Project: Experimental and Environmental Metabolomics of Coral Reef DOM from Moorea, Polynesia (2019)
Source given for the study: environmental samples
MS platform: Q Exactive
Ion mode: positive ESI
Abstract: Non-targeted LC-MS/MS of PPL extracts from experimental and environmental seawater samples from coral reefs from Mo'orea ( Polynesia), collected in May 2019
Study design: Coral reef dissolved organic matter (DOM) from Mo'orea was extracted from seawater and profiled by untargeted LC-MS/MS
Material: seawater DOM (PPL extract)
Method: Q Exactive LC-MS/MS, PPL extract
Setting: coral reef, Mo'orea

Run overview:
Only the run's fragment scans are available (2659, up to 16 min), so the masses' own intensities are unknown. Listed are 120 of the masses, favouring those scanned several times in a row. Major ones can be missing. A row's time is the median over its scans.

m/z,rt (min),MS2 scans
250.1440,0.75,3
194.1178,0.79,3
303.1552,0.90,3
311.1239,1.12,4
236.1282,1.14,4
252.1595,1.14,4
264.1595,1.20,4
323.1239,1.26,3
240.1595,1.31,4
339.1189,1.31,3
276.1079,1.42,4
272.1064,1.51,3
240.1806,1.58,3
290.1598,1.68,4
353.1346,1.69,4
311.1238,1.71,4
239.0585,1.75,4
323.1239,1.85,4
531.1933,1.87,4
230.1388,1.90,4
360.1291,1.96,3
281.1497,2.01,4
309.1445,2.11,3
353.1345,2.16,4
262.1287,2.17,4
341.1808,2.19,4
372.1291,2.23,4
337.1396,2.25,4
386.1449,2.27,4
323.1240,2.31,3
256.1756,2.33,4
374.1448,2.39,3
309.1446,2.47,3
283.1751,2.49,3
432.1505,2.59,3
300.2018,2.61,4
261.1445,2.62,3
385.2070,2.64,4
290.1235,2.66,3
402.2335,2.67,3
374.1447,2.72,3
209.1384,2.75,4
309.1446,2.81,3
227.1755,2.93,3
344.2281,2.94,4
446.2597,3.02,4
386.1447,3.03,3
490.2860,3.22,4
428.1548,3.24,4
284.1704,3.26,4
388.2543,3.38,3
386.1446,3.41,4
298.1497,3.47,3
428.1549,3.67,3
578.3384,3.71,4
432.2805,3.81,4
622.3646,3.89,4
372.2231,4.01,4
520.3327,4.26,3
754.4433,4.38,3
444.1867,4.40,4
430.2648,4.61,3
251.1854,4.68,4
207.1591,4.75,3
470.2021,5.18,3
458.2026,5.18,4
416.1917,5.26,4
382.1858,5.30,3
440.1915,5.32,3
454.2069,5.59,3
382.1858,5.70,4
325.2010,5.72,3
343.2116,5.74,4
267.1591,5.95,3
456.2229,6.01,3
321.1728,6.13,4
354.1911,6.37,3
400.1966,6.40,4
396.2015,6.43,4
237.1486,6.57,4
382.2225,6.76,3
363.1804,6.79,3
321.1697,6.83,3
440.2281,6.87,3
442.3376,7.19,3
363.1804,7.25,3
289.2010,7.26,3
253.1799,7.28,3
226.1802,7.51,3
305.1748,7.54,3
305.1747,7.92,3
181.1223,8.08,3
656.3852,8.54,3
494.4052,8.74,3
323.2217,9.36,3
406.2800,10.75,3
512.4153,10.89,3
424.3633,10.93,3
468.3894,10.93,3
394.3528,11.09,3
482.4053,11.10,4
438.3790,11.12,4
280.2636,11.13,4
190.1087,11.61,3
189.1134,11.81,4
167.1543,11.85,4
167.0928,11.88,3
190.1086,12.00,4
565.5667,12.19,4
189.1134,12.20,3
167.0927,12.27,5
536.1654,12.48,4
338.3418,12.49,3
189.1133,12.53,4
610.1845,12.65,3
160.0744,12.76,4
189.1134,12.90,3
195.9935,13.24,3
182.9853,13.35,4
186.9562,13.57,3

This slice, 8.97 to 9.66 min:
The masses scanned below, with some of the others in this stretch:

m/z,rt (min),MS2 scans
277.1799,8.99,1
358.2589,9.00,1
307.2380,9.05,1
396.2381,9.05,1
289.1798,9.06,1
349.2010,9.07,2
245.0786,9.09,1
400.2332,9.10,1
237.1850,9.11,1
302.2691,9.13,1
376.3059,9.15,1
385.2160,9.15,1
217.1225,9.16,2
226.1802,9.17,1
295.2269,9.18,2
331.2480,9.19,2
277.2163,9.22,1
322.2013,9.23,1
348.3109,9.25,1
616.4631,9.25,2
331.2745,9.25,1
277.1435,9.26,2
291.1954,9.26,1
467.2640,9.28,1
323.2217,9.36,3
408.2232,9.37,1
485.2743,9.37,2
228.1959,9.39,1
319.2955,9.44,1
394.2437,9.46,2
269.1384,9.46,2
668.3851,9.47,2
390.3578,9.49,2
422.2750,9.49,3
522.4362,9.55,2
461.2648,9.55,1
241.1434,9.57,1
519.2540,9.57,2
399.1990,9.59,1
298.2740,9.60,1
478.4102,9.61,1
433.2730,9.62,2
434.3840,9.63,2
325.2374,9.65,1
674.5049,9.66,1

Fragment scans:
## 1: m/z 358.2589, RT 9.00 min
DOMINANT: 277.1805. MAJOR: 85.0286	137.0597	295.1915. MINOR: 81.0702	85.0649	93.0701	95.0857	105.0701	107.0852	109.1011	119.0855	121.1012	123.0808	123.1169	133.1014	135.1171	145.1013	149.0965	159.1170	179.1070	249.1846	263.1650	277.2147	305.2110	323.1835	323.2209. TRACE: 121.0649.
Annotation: Likely formula C19H32O5 ([M+NH4]+, ion C19H36NO5+).
Annotated peaks:
- 81.0702 C6H9+
- 85.0286 C4H5O2+
- 85.0649 C5H9O+
- 93.0701 C7H9+
- 95.0857 C7H11+
- 105.0701 C8H9+
- 107.0852 C8H11+
- 109.1011 C8H13+
- 119.0855 C9H11+
- 121.0649 C8H9O+
- 121.1012 C9H13+
- 123.0808 C8H11O+
- 123.1169 C9H15+
- 133.1014 C10H13+
- 135.1171 C10H15+
- 137.0597 C8H9O2+
- 145.1013 C11H13+
- 149.0965 C10H13O+
- 159.1170 C12H15+
- 179.1070 C11H15O2+
- 249.1846 C16H25O2+
- 263.1650 C16H23O3+
- 277.1805 C17H25O3+
- 295.1915 C17H27O4+
- 305.2110 C19H29O3+ (loss of 2 H2O + NH3)

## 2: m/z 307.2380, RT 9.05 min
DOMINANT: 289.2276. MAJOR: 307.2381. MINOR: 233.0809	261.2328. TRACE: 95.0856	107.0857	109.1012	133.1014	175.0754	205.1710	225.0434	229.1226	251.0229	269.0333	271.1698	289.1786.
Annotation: Likely formula C18H30N2O2 ([M+H]+, ion C18H31N2O2+).
Annotated peaks:
- 261.2328 C17H29N2+ (loss of CH2O2)
- 289.2276 C18H29N2O+ (loss of H2O)
- 307.2381 C18H31N2O2+ (precursor)

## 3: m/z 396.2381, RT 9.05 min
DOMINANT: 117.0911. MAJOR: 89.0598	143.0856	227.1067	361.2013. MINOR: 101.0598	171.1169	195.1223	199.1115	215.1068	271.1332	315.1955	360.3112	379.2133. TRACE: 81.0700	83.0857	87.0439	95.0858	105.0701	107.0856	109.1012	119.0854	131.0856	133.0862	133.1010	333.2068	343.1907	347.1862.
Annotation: Likely formula C21H30O6 ([M+NH4]+, ion C21H34NO6+).
Annotated peaks:
- 81.0700 C6H9+
- 83.0857 C6H11+
- 87.0439 C4H7O2+
- 95.0858 C7H11+
- 101.0598 C5H9O2+
- 105.0701 C8H9+
- 107.0856 C8H11+
- 109.1012 C8H13+
- 117.0911 C6H13O2+
- 119.0854 C9H11+
- 131.0856 C10H11+
- 133.1010 C10H13+
- 143.0856 C11H11+
- 171.1169 C13H15+
- 195.1223 C8H19O5+
- 199.1115 C14H15O+
- 215.1068 C14H15O2+
- 315.1955 C20H27O3+
- 333.2068 C20H29O4+ (loss of CH5NO2)
- 343.1907 C21H27O4+ (loss of 2 H2O + NH3)
- 347.1862 C20H27O5+
- 361.2013 C21H29O5+ (loss of H2O + NH3)

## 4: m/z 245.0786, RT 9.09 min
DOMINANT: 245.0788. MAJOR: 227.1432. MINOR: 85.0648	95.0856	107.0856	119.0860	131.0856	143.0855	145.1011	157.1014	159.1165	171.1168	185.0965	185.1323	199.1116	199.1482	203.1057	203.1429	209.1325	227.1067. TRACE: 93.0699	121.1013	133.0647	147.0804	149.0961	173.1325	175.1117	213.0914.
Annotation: Ion formula probably C12H14NaO4+.

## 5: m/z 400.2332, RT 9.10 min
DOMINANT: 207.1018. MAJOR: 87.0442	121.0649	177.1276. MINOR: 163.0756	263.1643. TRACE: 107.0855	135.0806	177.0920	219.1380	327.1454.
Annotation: Likely formula C20H30O7 ([M+NH4]+, ion C20H34NO7+). Likely class: Benzene and substituted derivatives.
Annotated peaks:
- 87.0442 C4H7O2+
- 121.0649 C8H9O+
- 163.0756 C10H11O2+
- 177.1276 C12H17O+
- 207.1018 C12H15O3+
- 219.1380 C14H19O2+
- 263.1643 C16H23O3+
Possible structures for C20H30O7 [M+NH4]+ (probability):
- Cc1cc(CCC(=O)OCCOCCOCC(=O)O)cc(C(C)(C)C)c1O (in silico) 10%
- other 90%

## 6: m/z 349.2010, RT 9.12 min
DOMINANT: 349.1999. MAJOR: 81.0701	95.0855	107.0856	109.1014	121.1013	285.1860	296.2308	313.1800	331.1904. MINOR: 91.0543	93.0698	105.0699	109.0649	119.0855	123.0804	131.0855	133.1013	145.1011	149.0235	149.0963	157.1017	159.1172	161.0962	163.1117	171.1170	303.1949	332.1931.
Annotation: Likely formula C20H28O5 ([M+H]+, ion C20H29O5+).
Annotated peaks:
- 81.0701 C6H9+
- 91.0543 C7H7+
- 93.0698 C7H9+
- 95.0855 C7H11+
- 105.0699 C8H9+
- 107.0856 C8H11+
- 109.0649 C7H9O+
- 109.1014 C8H13+
- 119.0855 C9H11+
- 121.1013 C9H13+
- 123.0804 C8H11O+
- 131.0855 C10H11+
- 133.1013 C10H13+
- 145.1011 C11H13+
- 149.0235 C8H5O3+
- 149.0963 C10H13O+
- 157.1017 C12H13+
- 159.1172 C12H15+
- 161.0962 C11H13O+
- 163.1117 C11H15O+
- 171.1170 C13H15+
- 285.1860 C19H25O2+ (loss of CH2O2 + H2O)
- 303.1949 C19H27O3+ (loss of CH2O2)
- 313.1800 C20H25O3+ (loss of 2 H2O)
- 331.1904 C20H27O4+ (loss of H2O)
- 349.1999 C20H29O5+ (precursor)

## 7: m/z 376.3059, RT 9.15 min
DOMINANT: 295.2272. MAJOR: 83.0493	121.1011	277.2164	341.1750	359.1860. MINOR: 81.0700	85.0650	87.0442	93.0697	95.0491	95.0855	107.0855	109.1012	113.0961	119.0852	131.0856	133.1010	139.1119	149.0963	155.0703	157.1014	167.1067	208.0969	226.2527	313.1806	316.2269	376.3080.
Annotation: Ion formula probably C20H42NO5+.
Annotated peaks:
- 81.0700 C6H9+
- 83.0493 C5H7O+
- 85.0650 C5H9O+
- 87.0442 C4H7O2+
- 93.0697 C7H9+
- 95.0491 C6H7O+
- 95.0855 C7H11+
- 107.0855 C8H11+
- 109.1012 C8H13+
- 113.0961 C7H13O+
- 119.0852 C9H11+
- 121.1011 C9H13+
- 131.0856 C10H11+
- 133.1010 C10H13+
- 139.1119 C9H15O+
- 149.0963 C10H13O+
- 155.0703 C8H11O3+
- 157.1014 C12H13+
- 167.1067 C10H15O2+
- 226.2527 C15H32N+
- 277.2164 C18H29O2+
- 295.2272 C18H31O3+
- 376.3080 C20H42NO5+ (precursor)

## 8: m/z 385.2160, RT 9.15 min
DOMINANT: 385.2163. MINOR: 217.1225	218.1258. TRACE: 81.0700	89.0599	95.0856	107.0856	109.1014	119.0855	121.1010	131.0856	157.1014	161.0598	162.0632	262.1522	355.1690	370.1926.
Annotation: Candidate ion formulas, none certain: C19H33N2O4S+ 0.34.

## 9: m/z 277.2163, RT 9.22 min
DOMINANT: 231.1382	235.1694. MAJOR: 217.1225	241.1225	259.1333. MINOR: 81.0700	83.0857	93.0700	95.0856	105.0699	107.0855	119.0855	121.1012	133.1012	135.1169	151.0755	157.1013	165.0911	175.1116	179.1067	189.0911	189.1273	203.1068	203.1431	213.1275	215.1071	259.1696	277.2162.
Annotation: The ion is C18H29O2+. A better scan would help confirm this.
Annotated peaks:
- 81.0700 C6H9+
- 83.0857 C6H11+
- 93.0700 C7H9+
- 95.0856 C7H11+
- 105.0699 C8H9+
- 107.0855 C8H11+
- 119.0855 C9H11+
- 121.1012 C9H13+
- 133.1012 C10H13+
- 135.1169 C10H15+
- 151.0755 C9H11O2+
- 165.0911 C10H13O2+
- 175.1116 C12H15O+
- 179.1067 C11H15O2+ (loss of C7H14)
- 189.1273 C13H17O+ (loss of C5H12O)
- 203.1431 C14H19O+ (loss of C4H10O)
- 235.1694 C15H23O2+ (loss of C3H6)
- 277.2162 C18H29O2+ (precursor)

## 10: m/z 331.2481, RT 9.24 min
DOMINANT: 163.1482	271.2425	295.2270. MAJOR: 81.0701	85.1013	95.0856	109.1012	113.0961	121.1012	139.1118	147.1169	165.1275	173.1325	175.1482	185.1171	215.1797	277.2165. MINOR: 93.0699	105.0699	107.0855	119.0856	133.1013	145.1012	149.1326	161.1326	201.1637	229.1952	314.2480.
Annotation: Likely formula C18H34O5 ([M+H]+, ion C18H35O5+).
Annotated peaks:
- 81.0701 C6H9+
- 85.1013 C6H13+
- 93.0699 C7H9+
- 95.0856 C7H11+
- 105.0699 C8H9+
- 107.0855 C8H11+
- 109.1012 C8H13+
- 113.0961 C7H13O+
- 119.0856 C9H11+
- 121.1012 C9H13+
- 133.1013 C10H13+
- 139.1118 C9H15O+
- 145.1012 C11H13+
- 147.1169 C11H15+
- 149.1326 C11H17+
- 161.1326 C12H17+
- 163.1482 C12H19+
- 165.1275 C11H17O+
- 173.1325 C13H17+
- 175.1482 C13H19+
- 185.1171 C10H17O3+
- 201.1637 C15H21+
- 215.1797 C16H23+
- 229.1952 C17H25+
- 277.2165 C18H29O2+ (loss of 3 H2O)
- 295.2270 C18H31O3+ (loss of 2 H2O)

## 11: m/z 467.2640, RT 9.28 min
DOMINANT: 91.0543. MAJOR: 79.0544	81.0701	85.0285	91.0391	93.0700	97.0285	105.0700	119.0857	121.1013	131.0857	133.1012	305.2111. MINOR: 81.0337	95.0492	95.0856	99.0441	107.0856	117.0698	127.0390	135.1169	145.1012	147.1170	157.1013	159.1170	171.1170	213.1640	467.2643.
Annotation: The ion is C25H39O8+.
Annotated peaks:
- 79.0544 C6H7+
- 81.0337 C5H5O+
- 81.0701 C6H9+
- 85.0285 C4H5O2+
- 91.0391 C3H7O3+
- 91.0543 C7H7+
- 93.0700 C7H9+
- 95.0492 C6H7O+
- 95.0856 C7H11+
- 97.0285 C5H5O2+
- 99.0441 C5H7O2+
- 105.0700 C8H9+
- 107.0856 C8H11+
- 117.0698 C9H9+
- 119.0857 C9H11+
- 121.1013 C9H13+
- 127.0390 C6H7O3+
- 131.0857 C10H11+
- 133.1012 C10H13+
- 135.1169 C10H15+
- 145.1012 C11H13+
- 147.1170 C11H15+
- 157.1013 C12H13+
- 159.1170 C12H15+
- 171.1170 C13H15+
- 213.1640 C16H21+
- 305.2111 C19H29O3+
- 467.2643 C25H39O8+ (precursor)

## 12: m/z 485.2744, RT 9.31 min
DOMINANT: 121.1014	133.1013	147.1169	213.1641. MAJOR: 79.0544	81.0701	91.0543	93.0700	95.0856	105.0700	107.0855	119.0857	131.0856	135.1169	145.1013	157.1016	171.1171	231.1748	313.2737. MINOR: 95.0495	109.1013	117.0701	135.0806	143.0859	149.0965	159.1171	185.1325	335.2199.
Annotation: A weak lead: MGMG 16:4, C25H40O9, [M+H]+.
Annotated peaks:
- 79.0544 C6H7+
- 81.0701 C6H9+
- 91.0543 C7H7+
- 93.0700 C7H9+
- 95.0495 C6H7O+
- 95.0856 C7H11+
- 105.0700 C8H9+
- 107.0855 C8H11+
- 109.1013 C8H13+
- 117.0701 C9H9+
- 119.0857 C9H11+
- 121.1014 C9H13+
- 131.0856 C10H11+
- 133.1013 C10H13+
- 135.0806 C9H11O+
- 135.1169 C10H15+
- 143.0859 C11H11+
- 145.1013 C11H13+
- 147.1169 C11H15+
- 149.0965 C10H13O+
- 157.1016 C12H13+
- 159.1171 C12H15+
- 171.1171 C13H15+
- 185.1325 C14H17+
- 213.1641 C16H21+
- 231.1748 C16H23O+
- 313.2737 C19H37O3+

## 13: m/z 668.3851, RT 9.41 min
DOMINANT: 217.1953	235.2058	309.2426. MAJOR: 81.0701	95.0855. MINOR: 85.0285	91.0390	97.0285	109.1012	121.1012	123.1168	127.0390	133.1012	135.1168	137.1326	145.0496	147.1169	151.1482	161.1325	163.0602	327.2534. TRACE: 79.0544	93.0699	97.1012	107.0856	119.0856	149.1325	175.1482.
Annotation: Ion formula probably C31H58NO14+.
Annotated peaks:
- 79.0544 C6H7+
- 81.0701 C6H9+
- 85.0285 C4H5O2+
- 91.0390 C3H7O3+
- 93.0699 C7H9+
- 95.0855 C7H11+
- 97.0285 C5H5O2+
- 97.1012 C7H13+
- 107.0856 C8H11+
- 109.1012 C8H13+
- 119.0856 C9H11+
- 121.1012 C9H13+
- 123.1168 C9H15+
- 127.0390 C6H7O3+
- 133.1012 C10H13+
- 135.1168 C10H15+
- 137.1326 C10H17+
- 145.0496 C6H9O4+
- 147.1169 C11H15+
- 149.1325 C11H17+
- 151.1482 C11H19+
- 161.1325 C12H17+
- 163.0602 C6H11O5+
- 175.1482 C13H19+
- 217.1953 C16H25+
- 235.2058 C16H27O+
- 309.2426 C19H33O3+
- 327.2534 C19H35O4+

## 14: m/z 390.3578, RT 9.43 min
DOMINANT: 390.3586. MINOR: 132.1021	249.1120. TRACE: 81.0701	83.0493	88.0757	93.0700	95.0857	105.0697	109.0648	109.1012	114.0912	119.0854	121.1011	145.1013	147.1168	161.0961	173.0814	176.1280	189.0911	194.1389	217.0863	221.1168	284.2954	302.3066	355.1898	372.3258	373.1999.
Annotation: Likely formula C22H48NO4 ([M]+, ion C22H48NO4+).
Annotated peaks:
- 81.0701 C6H9+
- 83.0493 C5H7O+
- 88.0757 C4H10NO+
- 93.0700 C7H9+
- 95.0857 C7H11+
- 105.0697 C8H9+
- 109.0648 C7H9O+
- 109.1012 C8H13+
- 114.0912 C6H12NO+
- 119.0854 C9H11+
- 121.1011 C9H13+
- 132.1021 C6H14NO2+
- 145.1013 C11H13+
- 147.1168 C11H15+
- 176.1280 C8H18NO3+
- 194.1389 C8H20NO4+
- 284.2954 C18H38NO+
- 390.3586 C22H48NO4+ (precursor)

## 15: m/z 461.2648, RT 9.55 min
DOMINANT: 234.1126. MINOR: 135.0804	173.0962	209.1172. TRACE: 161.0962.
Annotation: Likely formula C25H33NO6 ([M+NH4]+, ion C25H37N2O6+). Likely class: Benzene and substituted derivatives.
Annotated peaks:
- 135.0804 C9H11O+
- 161.0962 C11H13O+
- 173.0962 C12H13O+
- 209.1172 C12H17O3+
- 234.1126 C13H16NO3+
Possible structures for C25H33NO6 [M+NH4]+ (probability):
- CC(C)OCC(O)COc1ccc(C(C)(C)c2ccc(OCC3CNC(=O)O3)cc2)cc1 (in silico) 20%
- other 80%

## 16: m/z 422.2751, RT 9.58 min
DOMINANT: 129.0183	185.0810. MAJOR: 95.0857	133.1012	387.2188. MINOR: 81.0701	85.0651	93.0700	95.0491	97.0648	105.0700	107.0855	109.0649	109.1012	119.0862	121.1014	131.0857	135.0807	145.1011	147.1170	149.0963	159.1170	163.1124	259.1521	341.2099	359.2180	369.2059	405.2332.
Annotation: Likely formula C20H36O8 ([M+NH4]+, ion C20H40NO8+). Likely class: Carboxylic acids and derivatives. A better scan would help confirm this.
Annotated peaks:
- 81.0701 C6H9+
- 85.0651 C5H9O+
- 93.0700 C7H9+
- 95.0491 C6H7O+
- 95.0857 C7H11+
- 97.0648 C6H9O+
- 105.0700 C8H9+
- 107.0855 C8H11+
- 109.0649 C7H9O+
- 109.1012 C8H13+
- 119.0862 C9H11+
- 121.1014 C9H13+
- 129.0183 C5H5O4+
- 131.0857 C10H11+
- 133.1012 C10H13+
- 135.0807 C9H11O+
- 145.1011 C11H13+
- 147.1170 C11H15+
- 149.0963 C10H13O+
- 159.1170 C12H15+
- 163.1124 C11H15O+
- 185.0810 C9H13O4+

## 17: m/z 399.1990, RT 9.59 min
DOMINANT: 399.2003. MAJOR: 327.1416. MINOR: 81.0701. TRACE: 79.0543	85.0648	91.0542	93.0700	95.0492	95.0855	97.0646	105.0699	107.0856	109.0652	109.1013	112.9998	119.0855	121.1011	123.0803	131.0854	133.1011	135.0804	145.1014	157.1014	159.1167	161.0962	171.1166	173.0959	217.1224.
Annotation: Likely formula C18H32O8 ([M+Na]+, ion C18H32NaO8+).
Annotated peaks:
- 79.0543 C6H7+
- 81.0701 C6H9+
- 85.0648 C5H9O+
- 91.0542 C7H7+
- 93.0700 C7H9+
- 95.0492 C6H7O+
- 95.0855 C7H11+
- 97.0646 C6H9O+
- 105.0699 C8H9+
- 107.0856 C8H11+
- 109.0652 C7H9O+
- 109.1013 C8H13+
- 119.0855 C9H11+
- 121.1011 C9H13+
- 123.0803 C8H11O+
- 131.0854 C10H11+
- 133.1011 C10H13+
- 135.0804 C9H11O+
- 145.1014 C11H13+
- 157.1014 C12H13+
- 159.1167 C12H15+
- 161.0962 C11H13O+
- 171.1166 C13H15+
- 173.0959 C12H13O+
- 217.1224 C14H17O2+
- 327.1416 C14H24NaO7+ (loss of C4H8O)
- 399.2003 C18H32NaO8+ (precursor)

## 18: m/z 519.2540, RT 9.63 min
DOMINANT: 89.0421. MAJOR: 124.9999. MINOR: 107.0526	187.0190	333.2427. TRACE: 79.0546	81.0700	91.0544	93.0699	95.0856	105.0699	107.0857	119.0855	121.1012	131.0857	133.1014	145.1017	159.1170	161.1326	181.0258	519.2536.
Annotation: Ion formula probably C25H44O7PS+.
Annotated peaks:
- 79.0546 C6H7+
- 81.0700 C6H9+
- 89.0421 C4H9S+
- 91.0544 C7H7+
- 93.0699 C7H9+
- 95.0856 C7H11+
- 105.0699 C8H9+
- 107.0526 C4H11OS+
- 107.0857 C8H11+
- 119.0855 C9H11+
- 121.1012 C9H13+
- 124.9999 C2H6O4P+
- 131.0857 C10H11+
- 133.1014 C10H13+
- 159.1170 C12H15+
- 161.1326 C12H17+
- 181.0258 C5H10O5P+
- 187.0190 C4H12O4PS+
- 333.2427 C21H33O3+
- 519.2536 C25H44O7PS+ (precursor)

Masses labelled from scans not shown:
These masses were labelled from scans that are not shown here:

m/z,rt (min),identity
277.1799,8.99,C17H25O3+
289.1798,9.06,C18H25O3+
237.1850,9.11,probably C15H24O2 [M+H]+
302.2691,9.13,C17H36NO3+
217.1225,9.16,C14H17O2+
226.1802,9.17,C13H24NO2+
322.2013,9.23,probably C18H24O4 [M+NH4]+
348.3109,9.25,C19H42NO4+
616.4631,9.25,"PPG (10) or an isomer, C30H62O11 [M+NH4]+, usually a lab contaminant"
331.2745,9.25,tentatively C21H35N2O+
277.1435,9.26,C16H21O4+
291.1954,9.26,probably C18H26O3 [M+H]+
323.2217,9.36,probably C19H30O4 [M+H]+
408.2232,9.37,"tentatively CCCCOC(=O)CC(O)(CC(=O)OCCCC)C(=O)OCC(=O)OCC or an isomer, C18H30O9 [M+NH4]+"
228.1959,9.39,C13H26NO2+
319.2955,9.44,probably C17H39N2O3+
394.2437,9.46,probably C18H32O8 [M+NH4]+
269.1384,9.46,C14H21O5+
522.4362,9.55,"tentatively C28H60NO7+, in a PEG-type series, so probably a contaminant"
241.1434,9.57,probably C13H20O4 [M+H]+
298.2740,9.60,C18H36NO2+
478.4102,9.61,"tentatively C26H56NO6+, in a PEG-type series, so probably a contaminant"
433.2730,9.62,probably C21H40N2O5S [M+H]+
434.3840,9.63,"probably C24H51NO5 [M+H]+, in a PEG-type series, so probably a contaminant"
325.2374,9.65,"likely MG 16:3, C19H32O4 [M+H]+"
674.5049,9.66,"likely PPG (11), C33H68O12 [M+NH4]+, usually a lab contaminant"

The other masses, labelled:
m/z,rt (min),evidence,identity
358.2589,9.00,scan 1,probably C19H32O5 [M+NH4]+
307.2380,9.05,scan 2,probably C18H30N2O2 [M+H]+
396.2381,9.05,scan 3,probably C21H30O6 [M+NH4]+
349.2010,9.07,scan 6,probably C20H28O5 [M+H]+
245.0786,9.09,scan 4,tentatively C12H14NaO4+
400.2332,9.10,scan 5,probably C20H30O7 [M+NH4]+
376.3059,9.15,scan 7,tentatively C20H42NO5+
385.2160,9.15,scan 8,unlabelled
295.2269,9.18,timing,probably [M+H-2H2O]+ of the molecule that gives 331.2480 (C18H34O5)
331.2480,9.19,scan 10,probably C18H34O5 [M+H]+
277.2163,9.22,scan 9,probably C18H29O2+
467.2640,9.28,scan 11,C25H39O8+
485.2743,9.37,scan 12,"tentatively MGMG 16:4, C25H40O9 [M+H]+"
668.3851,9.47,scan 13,tentatively C31H58NO14+
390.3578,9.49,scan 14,"probably C22H48NO4 [M]+, in a PEG-type series, so probably a contaminant"
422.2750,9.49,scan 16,probably C20H36O8 [M+NH4]+
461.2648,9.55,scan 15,probably C25H33NO6 [M+NH4]+
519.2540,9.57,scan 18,tentatively C25H44O7PS+
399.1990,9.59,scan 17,probably C18H32O8 [M+Na]+

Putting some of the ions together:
- At 9.19 min, 2 masses probably come from one molecule, C18H34O5: 331.2480 [M+H]+ and 295.2269 [M+H-2H2O]+.